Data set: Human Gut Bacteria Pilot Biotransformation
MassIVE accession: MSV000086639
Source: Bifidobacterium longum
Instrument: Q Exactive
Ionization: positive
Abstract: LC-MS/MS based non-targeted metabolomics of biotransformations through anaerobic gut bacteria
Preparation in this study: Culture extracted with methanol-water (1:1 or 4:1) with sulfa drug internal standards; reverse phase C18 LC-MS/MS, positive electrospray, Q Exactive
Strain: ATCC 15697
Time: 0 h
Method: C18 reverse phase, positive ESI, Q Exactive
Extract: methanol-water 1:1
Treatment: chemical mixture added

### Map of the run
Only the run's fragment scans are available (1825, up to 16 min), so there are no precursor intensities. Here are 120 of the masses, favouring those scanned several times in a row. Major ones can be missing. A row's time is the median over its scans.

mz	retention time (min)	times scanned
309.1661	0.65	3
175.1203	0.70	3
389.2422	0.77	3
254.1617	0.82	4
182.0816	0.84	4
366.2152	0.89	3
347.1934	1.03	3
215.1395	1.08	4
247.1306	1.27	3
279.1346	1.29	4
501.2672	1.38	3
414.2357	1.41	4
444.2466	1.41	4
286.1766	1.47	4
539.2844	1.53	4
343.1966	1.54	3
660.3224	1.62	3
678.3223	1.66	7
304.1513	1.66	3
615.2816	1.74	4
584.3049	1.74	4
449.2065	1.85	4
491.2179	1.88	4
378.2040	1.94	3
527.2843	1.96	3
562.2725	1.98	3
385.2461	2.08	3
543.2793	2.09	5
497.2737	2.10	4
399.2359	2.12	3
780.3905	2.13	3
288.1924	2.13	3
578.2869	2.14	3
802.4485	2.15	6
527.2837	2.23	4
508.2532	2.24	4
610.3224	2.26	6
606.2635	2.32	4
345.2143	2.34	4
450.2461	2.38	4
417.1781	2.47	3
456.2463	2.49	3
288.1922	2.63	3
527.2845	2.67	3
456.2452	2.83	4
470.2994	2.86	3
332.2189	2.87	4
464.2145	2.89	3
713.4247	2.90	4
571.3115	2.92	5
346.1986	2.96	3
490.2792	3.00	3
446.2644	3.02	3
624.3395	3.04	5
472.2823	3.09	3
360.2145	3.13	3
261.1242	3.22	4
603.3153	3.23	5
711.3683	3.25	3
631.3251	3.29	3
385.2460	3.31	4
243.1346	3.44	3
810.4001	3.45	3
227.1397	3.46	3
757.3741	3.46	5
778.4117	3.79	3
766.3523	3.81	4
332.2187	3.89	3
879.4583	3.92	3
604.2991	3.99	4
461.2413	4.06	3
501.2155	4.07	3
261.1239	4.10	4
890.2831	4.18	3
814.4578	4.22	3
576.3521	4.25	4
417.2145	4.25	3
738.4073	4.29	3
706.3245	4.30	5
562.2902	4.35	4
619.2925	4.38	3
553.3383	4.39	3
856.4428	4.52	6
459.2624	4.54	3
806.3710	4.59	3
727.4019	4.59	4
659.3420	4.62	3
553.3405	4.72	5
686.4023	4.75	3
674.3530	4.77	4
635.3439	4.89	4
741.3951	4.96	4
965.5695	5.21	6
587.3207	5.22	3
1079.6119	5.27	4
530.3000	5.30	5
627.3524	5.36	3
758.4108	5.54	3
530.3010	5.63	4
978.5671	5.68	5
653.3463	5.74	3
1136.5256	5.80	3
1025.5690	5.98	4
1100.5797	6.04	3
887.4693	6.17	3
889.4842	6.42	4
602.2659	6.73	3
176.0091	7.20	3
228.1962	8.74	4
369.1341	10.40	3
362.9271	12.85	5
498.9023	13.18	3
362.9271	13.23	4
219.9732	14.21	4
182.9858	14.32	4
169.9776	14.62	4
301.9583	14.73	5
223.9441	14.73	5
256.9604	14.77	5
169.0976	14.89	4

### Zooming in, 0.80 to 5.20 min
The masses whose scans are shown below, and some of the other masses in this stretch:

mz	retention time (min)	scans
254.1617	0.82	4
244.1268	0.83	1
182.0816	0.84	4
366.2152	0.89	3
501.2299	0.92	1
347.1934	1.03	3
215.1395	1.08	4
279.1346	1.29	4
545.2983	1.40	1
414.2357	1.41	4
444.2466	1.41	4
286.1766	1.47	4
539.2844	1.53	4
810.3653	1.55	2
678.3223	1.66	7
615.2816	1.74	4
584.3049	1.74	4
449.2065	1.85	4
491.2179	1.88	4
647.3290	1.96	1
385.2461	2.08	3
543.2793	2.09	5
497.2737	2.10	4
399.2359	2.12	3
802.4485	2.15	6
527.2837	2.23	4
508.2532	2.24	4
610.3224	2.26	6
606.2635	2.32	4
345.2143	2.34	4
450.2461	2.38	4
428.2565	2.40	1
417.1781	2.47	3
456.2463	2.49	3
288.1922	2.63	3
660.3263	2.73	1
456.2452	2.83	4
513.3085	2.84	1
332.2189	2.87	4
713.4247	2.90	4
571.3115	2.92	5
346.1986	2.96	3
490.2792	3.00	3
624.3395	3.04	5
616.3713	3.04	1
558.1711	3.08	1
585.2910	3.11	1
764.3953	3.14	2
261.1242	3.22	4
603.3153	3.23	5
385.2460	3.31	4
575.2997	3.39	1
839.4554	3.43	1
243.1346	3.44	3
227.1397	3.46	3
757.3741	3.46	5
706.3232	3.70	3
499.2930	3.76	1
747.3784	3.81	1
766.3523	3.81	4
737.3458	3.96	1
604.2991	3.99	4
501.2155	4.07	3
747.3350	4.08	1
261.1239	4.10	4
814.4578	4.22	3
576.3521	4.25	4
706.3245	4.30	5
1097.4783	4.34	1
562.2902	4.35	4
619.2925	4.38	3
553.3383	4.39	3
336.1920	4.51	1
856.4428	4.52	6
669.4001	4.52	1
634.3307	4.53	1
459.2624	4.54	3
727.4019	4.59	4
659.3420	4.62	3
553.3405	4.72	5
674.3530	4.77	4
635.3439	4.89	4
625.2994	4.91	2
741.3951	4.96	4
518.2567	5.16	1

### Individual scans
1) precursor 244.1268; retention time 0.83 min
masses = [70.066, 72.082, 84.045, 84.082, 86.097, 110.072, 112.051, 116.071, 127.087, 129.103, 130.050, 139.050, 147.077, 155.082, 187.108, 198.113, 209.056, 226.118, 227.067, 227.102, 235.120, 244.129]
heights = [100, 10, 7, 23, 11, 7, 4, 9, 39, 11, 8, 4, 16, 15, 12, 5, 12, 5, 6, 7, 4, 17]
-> C10H18N3O4+; most likely C10H17N3O4 as [M+H]+. No structure assigned. Estimated probability 0.82.
Peaks:
- 244.129 precursor
- 187.108 C8H15N2O3+
- 155.082 C7H11N2O2+
- 147.077 C5H11N2O3+
- 130.050 C5H8NO3+
- 129.103 C6H13N2O+
- 127.087 C6H11N2O+
- 116.071 C5H10NO2+
- 110.072 C5H8N3+
- 86.097 C5H12N+
- 84.082 C5H10N+
- 84.045 C4H6NO+
- 72.082 C4H10N+
- 70.066 C4H8N+

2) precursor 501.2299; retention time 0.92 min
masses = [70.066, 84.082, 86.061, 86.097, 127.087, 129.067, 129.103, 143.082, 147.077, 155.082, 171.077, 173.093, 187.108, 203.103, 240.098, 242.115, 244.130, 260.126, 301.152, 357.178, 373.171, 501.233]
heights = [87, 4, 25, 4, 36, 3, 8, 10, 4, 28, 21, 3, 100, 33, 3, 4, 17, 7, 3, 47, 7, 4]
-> C20H33N6O9+; most likely C20H32N6O9 as [M+H]+. No structure assigned. A better scan would help confirm this. Estimated probability 0.71.
Peaks:
- 501.233 precursor
- 357.178 C15H25N4O6+
- 244.130 C10H18N3O4+
- 242.115 C10H16N3O4+
- 203.103 C8H15N2O4+
- 187.108 C8H15N2O3+
- 171.077 C7H11N2O3+
- 155.082 C7H11N2O2+
- 147.077 C5H11N2O3+
- 143.082 C6H11N2O2+
- 129.103 C6H13N2O+
- 127.087 C6H11N2O+
- 86.061 C4H8NO+
- 84.082 C5H10N+
- 70.066 C4H8N+

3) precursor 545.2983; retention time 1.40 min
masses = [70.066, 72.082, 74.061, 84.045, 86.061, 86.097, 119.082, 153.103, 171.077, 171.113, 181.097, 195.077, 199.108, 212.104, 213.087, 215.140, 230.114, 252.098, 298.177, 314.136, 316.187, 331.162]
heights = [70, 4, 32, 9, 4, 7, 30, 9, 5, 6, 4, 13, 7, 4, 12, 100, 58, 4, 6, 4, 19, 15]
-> Low-mass fragments fit 171.113 C8H15N2O2+, 153.103 C8H13N2O+, 119.082 C4H11N2O2+, 86.097 C5H12N+, 84.045 C4H6NO+. No formula scored well. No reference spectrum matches.

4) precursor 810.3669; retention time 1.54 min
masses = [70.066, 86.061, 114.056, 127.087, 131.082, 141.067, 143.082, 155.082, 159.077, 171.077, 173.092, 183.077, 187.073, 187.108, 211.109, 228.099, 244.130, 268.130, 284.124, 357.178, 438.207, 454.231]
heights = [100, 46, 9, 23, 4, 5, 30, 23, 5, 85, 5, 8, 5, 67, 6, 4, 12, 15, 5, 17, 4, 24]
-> C34H52N9O14+; most likely C34H51N9O14 as [M+H]+. No structure assigned. Estimated probability 0.88. Likely class: Polypeptides.
Peaks:
- 357.178 C15H25N4O6+
- 268.130 C12H18N3O4+
- 244.130 C10H18N3O4+
- 228.099 C9H14N3O4+
- 211.109 C10H15N2O3+
- 187.108 C8H15N2O3+
- 183.077 C8H11N2O3+
- 173.092 C7H13N2O3+
- 171.077 C7H11N2O3+
- 159.077 C6H11N2O3+
- 155.082 C7H11N2O2+
- 143.082 C6H11N2O2+
- 141.067 C6H9N2O2+
- 131.082 C5H11N2O2+
- 127.087 C6H11N2O+
- 114.056 C5H8NO2+
- 86.061 C4H8NO+
- 70.066 C4H8N+

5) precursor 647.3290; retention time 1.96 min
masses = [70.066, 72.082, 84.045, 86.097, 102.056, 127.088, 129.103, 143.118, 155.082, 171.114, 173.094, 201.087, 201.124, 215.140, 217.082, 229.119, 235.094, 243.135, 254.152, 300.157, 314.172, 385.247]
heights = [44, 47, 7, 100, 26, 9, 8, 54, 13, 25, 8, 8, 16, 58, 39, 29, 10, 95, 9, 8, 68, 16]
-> Low-mass fragments fit 171.114 C8H15N2O2+, 143.118 C7H15N2O+, 129.103 C6H13N2O+, 102.056 C4H8NO2+, 84.045 C4H6NO+. No formula scored well. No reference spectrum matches.

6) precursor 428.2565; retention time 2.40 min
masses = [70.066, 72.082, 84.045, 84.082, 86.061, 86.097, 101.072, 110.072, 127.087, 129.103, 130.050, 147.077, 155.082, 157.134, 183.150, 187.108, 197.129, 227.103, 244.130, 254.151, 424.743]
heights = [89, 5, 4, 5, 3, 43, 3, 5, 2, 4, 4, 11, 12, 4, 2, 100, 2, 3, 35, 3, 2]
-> Low-mass fragments fit 155.082 C7H11N2O2+, 147.077 C5H11N2O3+. No formula scored well. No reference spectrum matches.

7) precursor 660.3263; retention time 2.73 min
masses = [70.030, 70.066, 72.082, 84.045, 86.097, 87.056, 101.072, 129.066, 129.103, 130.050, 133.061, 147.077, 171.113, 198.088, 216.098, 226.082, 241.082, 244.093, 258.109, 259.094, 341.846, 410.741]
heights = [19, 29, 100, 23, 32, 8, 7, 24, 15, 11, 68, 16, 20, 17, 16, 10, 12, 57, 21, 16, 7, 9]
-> Low-mass fragments fit 171.113 C8H15N2O2+, 147.077 C5H11N2O3+, 130.050 C5H8NO3+, 129.066 C5H9N2O2+, 101.072 C4H9N2O+, 87.056 C3H7N2O+, 84.045 C4H6NO+. No formula scored well. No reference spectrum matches.

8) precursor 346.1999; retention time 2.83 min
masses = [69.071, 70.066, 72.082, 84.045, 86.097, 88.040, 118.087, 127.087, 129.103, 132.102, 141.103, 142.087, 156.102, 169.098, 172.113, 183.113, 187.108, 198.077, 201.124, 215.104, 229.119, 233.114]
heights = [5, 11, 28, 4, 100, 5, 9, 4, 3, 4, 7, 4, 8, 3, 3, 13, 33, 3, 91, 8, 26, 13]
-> Low-mass fragments fit 156.102 C8H14NO2+, 141.103 C7H13N2O+, 118.087 C5H12NO2+, 88.040 C3H6NO2+. No formula scored well. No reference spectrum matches.

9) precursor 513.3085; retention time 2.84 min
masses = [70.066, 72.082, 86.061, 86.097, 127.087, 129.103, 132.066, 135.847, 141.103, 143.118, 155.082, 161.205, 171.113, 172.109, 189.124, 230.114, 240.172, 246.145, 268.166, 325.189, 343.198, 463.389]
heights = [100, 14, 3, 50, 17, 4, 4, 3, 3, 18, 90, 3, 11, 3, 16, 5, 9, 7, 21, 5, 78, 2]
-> Low-mass fragments fit 171.113 C8H15N2O2+, 155.082 C7H11N2O2+, 143.118 C7H15N2O+, 127.087 C6H11N2O+, 86.097 C5H12N+. No formula scored well. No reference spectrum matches.

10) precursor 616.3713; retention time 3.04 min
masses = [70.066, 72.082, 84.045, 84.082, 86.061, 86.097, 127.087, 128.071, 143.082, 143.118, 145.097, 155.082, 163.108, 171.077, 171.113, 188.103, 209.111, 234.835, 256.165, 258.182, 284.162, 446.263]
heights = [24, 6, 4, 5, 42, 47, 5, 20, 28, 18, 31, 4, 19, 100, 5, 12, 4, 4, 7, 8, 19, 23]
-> Low-mass fragments fit 171.077 C7H11N2O3+, 145.097 C6H13N2O2+, 143.118 C7H15N2O+, 143.082 C6H11N2O2+, 128.071 C6H10NO2+, 86.097 C5H12N+. No formula scored well. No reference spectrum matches.

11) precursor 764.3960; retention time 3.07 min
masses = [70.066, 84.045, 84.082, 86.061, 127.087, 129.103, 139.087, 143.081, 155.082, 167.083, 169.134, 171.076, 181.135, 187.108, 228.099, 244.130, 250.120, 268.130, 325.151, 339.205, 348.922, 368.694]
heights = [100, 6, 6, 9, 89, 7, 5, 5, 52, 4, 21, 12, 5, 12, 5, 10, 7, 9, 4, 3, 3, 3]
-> Ion formula probably C34H54N9O11+. Estimated probability 0.58.
Peaks:
- 268.130 C12H18N3O4+
- 250.120 C12H16N3O3+
- 244.130 C10H18N3O4+
- 228.099 C9H14N3O4+
- 187.108 C8H15N2O3+
- 181.135 C10H17N2O+
- 171.076 C7H11N2O3+
- 169.134 C9H17N2O+
- 167.083 C8H11N2O2+
- 155.082 C7H11N2O2+
- 143.081 C6H11N2O2+
- 139.087 C7H11N2O+
- 129.103 C6H13N2O+
- 127.087 C6H11N2O+
- 86.061 C4H8NO+
- 84.082 C5H10N+
- 84.045 C4H6NO+
- 70.066 C4H8N+

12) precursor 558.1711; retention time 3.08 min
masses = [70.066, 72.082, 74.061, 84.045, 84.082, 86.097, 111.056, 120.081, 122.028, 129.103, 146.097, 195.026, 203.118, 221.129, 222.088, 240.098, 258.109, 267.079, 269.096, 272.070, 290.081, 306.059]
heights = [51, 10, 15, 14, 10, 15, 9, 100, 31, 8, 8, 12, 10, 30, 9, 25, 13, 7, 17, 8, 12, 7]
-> C22H32N5O8S2+; most likely C22H31N5O8S2 as [M+H]+. No structure assigned. Estimated probability 0.78.
Peaks:
- 258.109 C10H16N3O5+
- 240.098 C10H14N3O4+
- 222.088 C10H12N3O3+
- 221.129 C12H17N2O2+
- 203.118 C12H15N2O+
- 146.097 C10H12N+
- 129.103 C6H13N2O+
- 122.028 C3H8NO2S+
- 120.081 C8H10N+
- 111.056 C5H7N2O+
- 86.097 C5H12N+
- 84.082 C5H10N+
- 84.045 C4H6NO+
- 74.061 C3H8NO+
- 72.082 C4H10N+
- 70.066 C4H8N+
Ranked candidates for C22H31N5O8S2 [M+H]+:
- CC(O)C1NC(=O)C(CO)NC(=O)C(N)CSSCC(C(=O)O)NC(=O)C(Cc2ccccc2)NC1=O (in silico) (0.10)
- not listed (0.90)

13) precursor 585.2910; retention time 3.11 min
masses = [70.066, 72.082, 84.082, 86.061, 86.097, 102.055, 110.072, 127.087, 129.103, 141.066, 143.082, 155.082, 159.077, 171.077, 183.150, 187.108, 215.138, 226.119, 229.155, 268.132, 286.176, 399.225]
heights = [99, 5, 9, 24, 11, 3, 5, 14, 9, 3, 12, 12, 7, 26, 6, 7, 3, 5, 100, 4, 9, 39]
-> Ion formula probably C25H41N6O10+. Estimated probability 0.59.
Peaks:
- 229.155 C11H21N2O3+
- 226.119 C10H16N3O3+
- 187.108 C8H15N2O3+
- 183.150 C10H19N2O+
- 171.077 C7H11N2O3+
- 159.077 C6H11N2O3+
- 155.082 C7H11N2O2+
- 143.082 C6H11N2O2+
- 129.103 C6H13N2O+
- 127.087 C6H11N2O+
- 110.072 C5H8N3+
- 86.097 C5H12N+
- 86.061 C4H8NO+
- 84.082 C5H10N+
- 72.082 C4H10N+
- 70.066 C4H8N+

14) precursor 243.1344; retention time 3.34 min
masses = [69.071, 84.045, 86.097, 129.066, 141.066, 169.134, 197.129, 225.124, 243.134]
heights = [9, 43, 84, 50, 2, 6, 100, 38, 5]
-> C11H19N2O4+; most likely C11H18N2O4 as [M+H]+. No structure assigned. Estimated probability 0.84. Likely class: Carboxylic acids and derivatives.
Peaks:
- 243.134 precursor
- 225.124 C11H17N2O3+
- 197.129 C10H17N2O2+
- 169.134 C9H17N2O+
- 129.066 C5H9N2O2+
- 86.097 C5H12N+
- 84.045 C4H6NO+
- 69.071 C5H9+
Ranked candidates for C11H18N2O4 [M+H]+:
- 3-(5-butan-2-yl-3,6-dioxopiperazin-2-yl)propanoic acid, CCC(C)C1NC(=O)C(CCC(=O)O)NC1=O (0.07)
- PyroglutamylIsoleucine, CCC(C)C(NC(=O)C1CCC(=O)N1)C(=O)O (0.06)
- Pyroglutamylleucine, CC(C)CC(NC(=O)C1CCC(=O)N1)C(=O)O (0.05)
- not listed (0.82)

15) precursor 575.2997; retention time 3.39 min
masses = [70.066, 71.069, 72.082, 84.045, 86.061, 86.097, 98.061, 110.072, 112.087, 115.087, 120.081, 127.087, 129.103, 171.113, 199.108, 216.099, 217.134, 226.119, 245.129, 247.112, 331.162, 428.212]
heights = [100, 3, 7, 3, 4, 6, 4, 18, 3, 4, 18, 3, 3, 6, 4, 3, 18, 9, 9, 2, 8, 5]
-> Low-mass fragments fit 171.113 C8H15N2O2+, 120.081 C8H10N+, 110.072 C5H8N3+. No formula scored well. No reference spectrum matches.

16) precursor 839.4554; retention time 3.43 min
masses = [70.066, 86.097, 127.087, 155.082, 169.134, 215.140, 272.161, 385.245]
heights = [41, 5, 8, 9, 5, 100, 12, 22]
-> Low-mass fragments fit 155.082 C7H11N2O2+, 127.087 C6H11N2O+. No formula scored well. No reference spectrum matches.

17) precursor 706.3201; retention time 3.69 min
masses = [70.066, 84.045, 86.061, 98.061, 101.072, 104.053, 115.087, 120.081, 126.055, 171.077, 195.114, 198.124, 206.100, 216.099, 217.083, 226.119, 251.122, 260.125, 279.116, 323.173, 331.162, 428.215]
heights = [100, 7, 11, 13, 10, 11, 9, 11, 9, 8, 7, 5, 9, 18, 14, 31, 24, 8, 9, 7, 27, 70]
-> Low-mass fragments fit 171.077 C7H11N2O3+, 126.055 C6H8NO2+, 120.081 C8H10N+, 115.087 C5H11N2O+, 101.072 C4H9N2O+, 98.061 C5H8NO+, 86.061 C4H8NO+. No formula scored well. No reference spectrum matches.

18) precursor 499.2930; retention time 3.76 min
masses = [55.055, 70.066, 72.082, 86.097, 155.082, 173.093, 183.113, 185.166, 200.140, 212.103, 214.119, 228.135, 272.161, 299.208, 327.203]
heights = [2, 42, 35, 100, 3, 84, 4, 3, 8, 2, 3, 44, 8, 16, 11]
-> Low-mass fragments fit 173.093 C7H13N2O3+, 86.097 C5H12N+. Ranked ion formulas (unconfirmed): C27H39N4O5+, score 0.08. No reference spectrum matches.

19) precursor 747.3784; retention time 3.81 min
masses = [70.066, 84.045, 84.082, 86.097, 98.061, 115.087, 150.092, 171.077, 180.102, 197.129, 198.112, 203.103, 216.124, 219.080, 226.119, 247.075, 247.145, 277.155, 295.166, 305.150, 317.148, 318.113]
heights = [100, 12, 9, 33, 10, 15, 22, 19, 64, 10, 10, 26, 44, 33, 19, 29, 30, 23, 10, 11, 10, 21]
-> Low-mass fragments fit 171.077 C7H11N2O3+, 115.087 C5H11N2O+, 98.061 C5H8NO+, 86.097 C5H12N+. No formula scored well. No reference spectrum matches.

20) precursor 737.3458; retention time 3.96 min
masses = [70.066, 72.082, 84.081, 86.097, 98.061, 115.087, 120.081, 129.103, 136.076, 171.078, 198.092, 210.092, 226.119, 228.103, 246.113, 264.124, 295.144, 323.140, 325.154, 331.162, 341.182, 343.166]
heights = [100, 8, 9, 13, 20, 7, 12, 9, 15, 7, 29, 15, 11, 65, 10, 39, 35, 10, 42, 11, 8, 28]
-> Low-mass fragments fit 136.076 C8H10NO+, 129.103 C6H13N2O+, 120.081 C8H10N+, 115.087 C5H11N2O+, 98.061 C5H8NO+, 84.081 C5H10N+. No formula scored well. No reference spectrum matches.

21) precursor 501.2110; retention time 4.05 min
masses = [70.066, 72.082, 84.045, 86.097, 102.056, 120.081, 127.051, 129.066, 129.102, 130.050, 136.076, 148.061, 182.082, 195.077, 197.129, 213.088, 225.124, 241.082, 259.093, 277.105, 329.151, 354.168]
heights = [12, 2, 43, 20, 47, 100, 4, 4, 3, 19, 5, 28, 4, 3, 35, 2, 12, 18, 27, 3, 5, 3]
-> Low-mass fragments fit 148.061 C5H10NO4+, 130.050 C5H8NO3+, 120.081 C8H10N+, 102.056 C4H8NO2+, 86.097 C5H12N+, 84.045 C4H6NO+. No formula scored well. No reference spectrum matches.

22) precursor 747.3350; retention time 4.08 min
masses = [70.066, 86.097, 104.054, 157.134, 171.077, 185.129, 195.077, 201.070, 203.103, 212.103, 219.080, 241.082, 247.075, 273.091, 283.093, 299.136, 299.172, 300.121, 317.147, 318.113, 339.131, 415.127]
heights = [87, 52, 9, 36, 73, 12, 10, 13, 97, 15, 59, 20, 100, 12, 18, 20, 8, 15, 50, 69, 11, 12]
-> Low-mass fragments fit 171.077 C7H11N2O3+, 157.134 C8H17N2O+, 86.097 C5H12N+. No formula scored well. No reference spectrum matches.

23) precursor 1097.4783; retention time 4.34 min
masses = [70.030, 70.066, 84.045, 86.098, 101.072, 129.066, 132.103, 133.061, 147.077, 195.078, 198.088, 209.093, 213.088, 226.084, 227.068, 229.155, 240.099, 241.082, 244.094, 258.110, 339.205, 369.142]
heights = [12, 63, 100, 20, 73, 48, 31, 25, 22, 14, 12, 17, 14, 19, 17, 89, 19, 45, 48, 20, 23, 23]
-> Low-mass fragments fit 147.077 C5H11N2O3+, 132.103 C6H14NO2+, 129.066 C5H9N2O2+, 101.072 C4H9N2O+, 84.045 C4H6NO+. No formula scored well. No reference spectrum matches.

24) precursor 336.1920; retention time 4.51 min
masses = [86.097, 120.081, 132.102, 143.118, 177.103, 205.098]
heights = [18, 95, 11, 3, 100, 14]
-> C17H26N3O4+; most likely C17H25N3O4 as [M+H]+. No structure assigned. Estimated probability 1.00.
Peaks:
- 205.098 C11H13N2O2+
- 177.103 C10H13N2O+
- 132.102 C6H14NO2+
- 120.081 C8H10N+
- 86.097 C5H12N+
Ranked candidates for C17H25N3O4 [M+H]+:
- Gly-Phe-Leu, CC(C)CC(NC(=O)C(Cc1ccccc1)NC(=O)CN)C(=O)O (0.20)
- Gly-Phe-Ile, CCC(C)C(NC(=O)C(Cc1ccccc1)NC(=O)CN)C(=O)O (0.06)
- Phe-Gly-Leu, CC(C)CC(NC(=O)CNC(=O)C(N)Cc1ccccc1)C(=O)O (0.03)
- not listed (0.71)

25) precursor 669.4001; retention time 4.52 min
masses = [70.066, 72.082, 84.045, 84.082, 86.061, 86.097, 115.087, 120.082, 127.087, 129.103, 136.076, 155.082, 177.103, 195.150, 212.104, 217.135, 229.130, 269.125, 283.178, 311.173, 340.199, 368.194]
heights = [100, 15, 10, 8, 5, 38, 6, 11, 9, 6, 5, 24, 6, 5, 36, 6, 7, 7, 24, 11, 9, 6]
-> Low-mass fragments fit 155.082 C7H11N2O2+, 129.103 C6H13N2O+, 127.087 C6H11N2O+, 120.082 C8H10N+, 115.087 C5H11N2O+, 86.097 C5H12N+. No formula scored well. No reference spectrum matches.

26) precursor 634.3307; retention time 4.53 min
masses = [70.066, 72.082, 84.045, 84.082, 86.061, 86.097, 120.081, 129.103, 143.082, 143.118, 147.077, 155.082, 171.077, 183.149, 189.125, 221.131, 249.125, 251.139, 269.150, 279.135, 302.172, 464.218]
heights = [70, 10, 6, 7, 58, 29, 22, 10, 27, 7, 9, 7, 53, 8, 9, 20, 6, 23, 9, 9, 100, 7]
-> Low-mass fragments fit 171.077 C7H11N2O3+, 155.082 C7H11N2O2+, 147.077 C5H11N2O3+, 143.118 C7H15N2O+, 143.082 C6H11N2O2+, 129.103 C6H13N2O+, 120.081 C8H10N+, 86.097 C5H12N+, 84.082 C5H10N+. No formula scored well. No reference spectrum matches.

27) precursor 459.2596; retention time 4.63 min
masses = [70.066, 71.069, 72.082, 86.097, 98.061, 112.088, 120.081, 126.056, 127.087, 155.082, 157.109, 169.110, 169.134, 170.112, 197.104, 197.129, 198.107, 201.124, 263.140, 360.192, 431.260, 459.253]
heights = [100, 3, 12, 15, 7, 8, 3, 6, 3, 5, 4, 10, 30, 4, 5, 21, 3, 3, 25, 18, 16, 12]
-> Ion formula probably C24H35N4O5+. A better scan would help confirm this. Estimated probability 0.70.
Peaks:
- 360.192 C19H26N3O4+
- 263.140 C14H19N2O3+
- 197.129 C10H17N2O2+
- 197.104 C8H13N4O2+
- 169.134 C9H17N2O+
- 155.082 C7H11N2O2+
- 126.056 C6H8NO2+
- 112.088 C5H10N3+
- 98.061 C5H8NO+
- 86.097 C5H12N+
- 72.082 C4H10N+
- 70.066 C4H8N+
Ranked candidates for C24H34N4O5 [M+H]+:
- CC(C)C(N)C(=O)N1CCCC1C(=O)N1CCCC1C(=O)NC(Cc1ccccc1)C(=O)O (in silico) (0.14)
- not listed (0.86)

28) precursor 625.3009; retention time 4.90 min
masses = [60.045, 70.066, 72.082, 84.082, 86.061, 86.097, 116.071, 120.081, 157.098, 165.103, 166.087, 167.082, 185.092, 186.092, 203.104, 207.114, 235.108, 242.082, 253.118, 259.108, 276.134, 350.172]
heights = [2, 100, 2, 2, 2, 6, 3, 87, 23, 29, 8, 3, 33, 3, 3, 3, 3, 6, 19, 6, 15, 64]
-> Tentatively NC(=O)CCC(NC(=O)C(N)Cc1ccccc1)C(=O)N1CCCC1C(=O)NC(CO)C(=O)NC(Cc1ccccc1)C(=O)O or a related isomer (C31H40N6O8, [M+H]+). Estimated probability 0.62. Likely class: Carboxylic acids and derivatives.
Peaks:
- 350.172 C17H24N3O5+
- 259.108 C14H15N2O3+
- 253.118 C12H17N2O4+
- 242.082 C14H12NO3+
- 185.092 C8H13N2O3+
- 166.087 C9H12NO2+
- 165.103 C9H13N2O+
- 157.098 C7H13N2O2+
- 120.081 C8H10N+
- 86.097 C5H12N+
- 70.066 C4H8N+

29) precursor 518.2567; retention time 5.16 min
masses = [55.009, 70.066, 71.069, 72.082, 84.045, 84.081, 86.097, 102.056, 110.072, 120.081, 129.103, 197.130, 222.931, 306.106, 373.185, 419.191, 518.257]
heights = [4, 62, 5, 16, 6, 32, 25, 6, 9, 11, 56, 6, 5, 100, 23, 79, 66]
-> Low-mass fragments fit 129.103 C6H13N2O+, 120.081 C8H10N+, 110.072 C5H8N3+, 102.056 C4H8NO2+, 86.097 C5H12N+, 84.081 C5H10N+, 84.045 C4H6NO+. No formula scored well. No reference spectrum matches.

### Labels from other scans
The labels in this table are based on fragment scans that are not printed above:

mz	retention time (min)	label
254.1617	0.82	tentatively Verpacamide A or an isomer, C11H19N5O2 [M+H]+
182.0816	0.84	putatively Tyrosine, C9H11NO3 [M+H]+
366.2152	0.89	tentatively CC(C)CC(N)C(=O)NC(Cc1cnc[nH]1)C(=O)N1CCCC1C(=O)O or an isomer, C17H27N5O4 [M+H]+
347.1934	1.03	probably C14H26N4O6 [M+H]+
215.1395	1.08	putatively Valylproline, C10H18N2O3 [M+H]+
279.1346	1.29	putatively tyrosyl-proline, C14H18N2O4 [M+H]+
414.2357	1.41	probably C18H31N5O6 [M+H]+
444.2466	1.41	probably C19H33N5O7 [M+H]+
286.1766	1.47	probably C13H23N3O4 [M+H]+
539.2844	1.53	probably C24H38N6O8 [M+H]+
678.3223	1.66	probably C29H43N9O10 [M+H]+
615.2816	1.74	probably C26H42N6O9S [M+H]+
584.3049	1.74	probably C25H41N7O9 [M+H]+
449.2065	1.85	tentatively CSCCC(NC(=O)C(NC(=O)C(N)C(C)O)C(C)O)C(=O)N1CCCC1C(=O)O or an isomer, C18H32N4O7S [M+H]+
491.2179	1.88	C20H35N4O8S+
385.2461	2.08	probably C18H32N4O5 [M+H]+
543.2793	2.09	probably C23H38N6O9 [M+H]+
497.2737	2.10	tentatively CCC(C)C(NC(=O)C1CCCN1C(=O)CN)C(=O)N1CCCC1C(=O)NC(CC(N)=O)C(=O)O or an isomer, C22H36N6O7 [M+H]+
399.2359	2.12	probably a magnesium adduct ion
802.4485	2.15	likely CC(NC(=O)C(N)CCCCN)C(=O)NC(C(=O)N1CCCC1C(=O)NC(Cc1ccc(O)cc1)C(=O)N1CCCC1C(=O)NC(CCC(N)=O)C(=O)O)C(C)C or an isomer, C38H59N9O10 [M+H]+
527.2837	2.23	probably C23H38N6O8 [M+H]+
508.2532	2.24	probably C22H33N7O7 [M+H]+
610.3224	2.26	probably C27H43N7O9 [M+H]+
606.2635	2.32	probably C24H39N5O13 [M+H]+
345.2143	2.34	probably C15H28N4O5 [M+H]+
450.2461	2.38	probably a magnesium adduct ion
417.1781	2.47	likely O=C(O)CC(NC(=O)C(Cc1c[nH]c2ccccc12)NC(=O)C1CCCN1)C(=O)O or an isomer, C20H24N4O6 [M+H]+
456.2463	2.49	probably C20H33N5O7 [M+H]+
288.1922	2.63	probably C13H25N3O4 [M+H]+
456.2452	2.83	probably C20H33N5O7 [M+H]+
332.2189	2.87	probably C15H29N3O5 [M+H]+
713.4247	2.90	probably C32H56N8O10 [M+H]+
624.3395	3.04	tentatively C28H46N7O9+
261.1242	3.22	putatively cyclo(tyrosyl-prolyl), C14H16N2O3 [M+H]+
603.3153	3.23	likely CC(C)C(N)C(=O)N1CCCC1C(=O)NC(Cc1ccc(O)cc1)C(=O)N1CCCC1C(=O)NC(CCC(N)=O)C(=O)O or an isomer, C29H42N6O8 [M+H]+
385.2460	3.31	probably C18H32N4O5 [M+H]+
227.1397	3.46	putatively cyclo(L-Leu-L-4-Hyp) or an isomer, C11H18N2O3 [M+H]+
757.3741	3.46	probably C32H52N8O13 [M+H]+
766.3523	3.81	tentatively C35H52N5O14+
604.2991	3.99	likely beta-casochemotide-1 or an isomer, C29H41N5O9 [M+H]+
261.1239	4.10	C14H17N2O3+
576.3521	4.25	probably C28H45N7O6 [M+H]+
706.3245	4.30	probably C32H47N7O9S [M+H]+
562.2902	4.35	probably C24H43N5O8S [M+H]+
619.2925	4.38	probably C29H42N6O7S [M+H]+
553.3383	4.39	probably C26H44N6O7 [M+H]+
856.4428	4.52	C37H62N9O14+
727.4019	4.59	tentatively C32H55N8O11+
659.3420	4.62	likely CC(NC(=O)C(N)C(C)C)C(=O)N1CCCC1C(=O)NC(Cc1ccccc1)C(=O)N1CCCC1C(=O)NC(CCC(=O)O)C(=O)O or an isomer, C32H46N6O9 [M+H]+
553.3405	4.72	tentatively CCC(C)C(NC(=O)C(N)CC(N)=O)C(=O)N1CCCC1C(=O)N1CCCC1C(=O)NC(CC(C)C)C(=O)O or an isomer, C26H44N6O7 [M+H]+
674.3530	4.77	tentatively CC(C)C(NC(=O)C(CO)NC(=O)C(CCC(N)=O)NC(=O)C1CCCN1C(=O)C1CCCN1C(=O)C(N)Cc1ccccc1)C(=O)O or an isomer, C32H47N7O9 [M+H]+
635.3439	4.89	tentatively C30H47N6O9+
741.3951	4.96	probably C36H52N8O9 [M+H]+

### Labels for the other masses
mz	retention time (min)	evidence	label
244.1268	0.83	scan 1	probably C10H17N3O4 [M+H]+
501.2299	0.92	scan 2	probably C20H32N6O9 [M+H]+
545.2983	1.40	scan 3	unassigned
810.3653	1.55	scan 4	probably C34H51N9O14 [M+H]+
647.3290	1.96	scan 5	unassigned
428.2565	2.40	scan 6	unassigned
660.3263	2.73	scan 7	unassigned
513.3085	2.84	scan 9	unassigned
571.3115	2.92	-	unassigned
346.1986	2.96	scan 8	unassigned
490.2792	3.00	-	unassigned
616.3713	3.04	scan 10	unassigned
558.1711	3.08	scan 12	probably C22H31N5O8S2 [M+H]+
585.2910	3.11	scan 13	tentatively C25H41N6O10+
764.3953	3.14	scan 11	tentatively C34H54N9O11+
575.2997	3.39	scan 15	unassigned
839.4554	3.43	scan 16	unassigned
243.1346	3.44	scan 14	probably C11H18N2O4 [M+H]+
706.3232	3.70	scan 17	unassigned
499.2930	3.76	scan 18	unassigned
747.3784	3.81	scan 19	unassigned
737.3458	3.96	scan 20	unassigned
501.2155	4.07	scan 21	unassigned
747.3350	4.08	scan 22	unassigned
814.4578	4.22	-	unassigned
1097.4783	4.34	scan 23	unassigned
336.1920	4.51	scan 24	probably C17H25N3O4 [M+H]+
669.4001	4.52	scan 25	unassigned
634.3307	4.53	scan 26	unassigned
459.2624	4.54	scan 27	tentatively C24H35N4O5+
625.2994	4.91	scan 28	tentatively NC(=O)CCC(NC(=O)C(N)Cc1ccccc1)C(=O)N1CCCC1C(=O)NC(CO)C(=O)NC(Cc1ccccc1)C(=O)O or an isomer, C31H40N6O8 [M+H]+
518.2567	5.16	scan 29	unassigned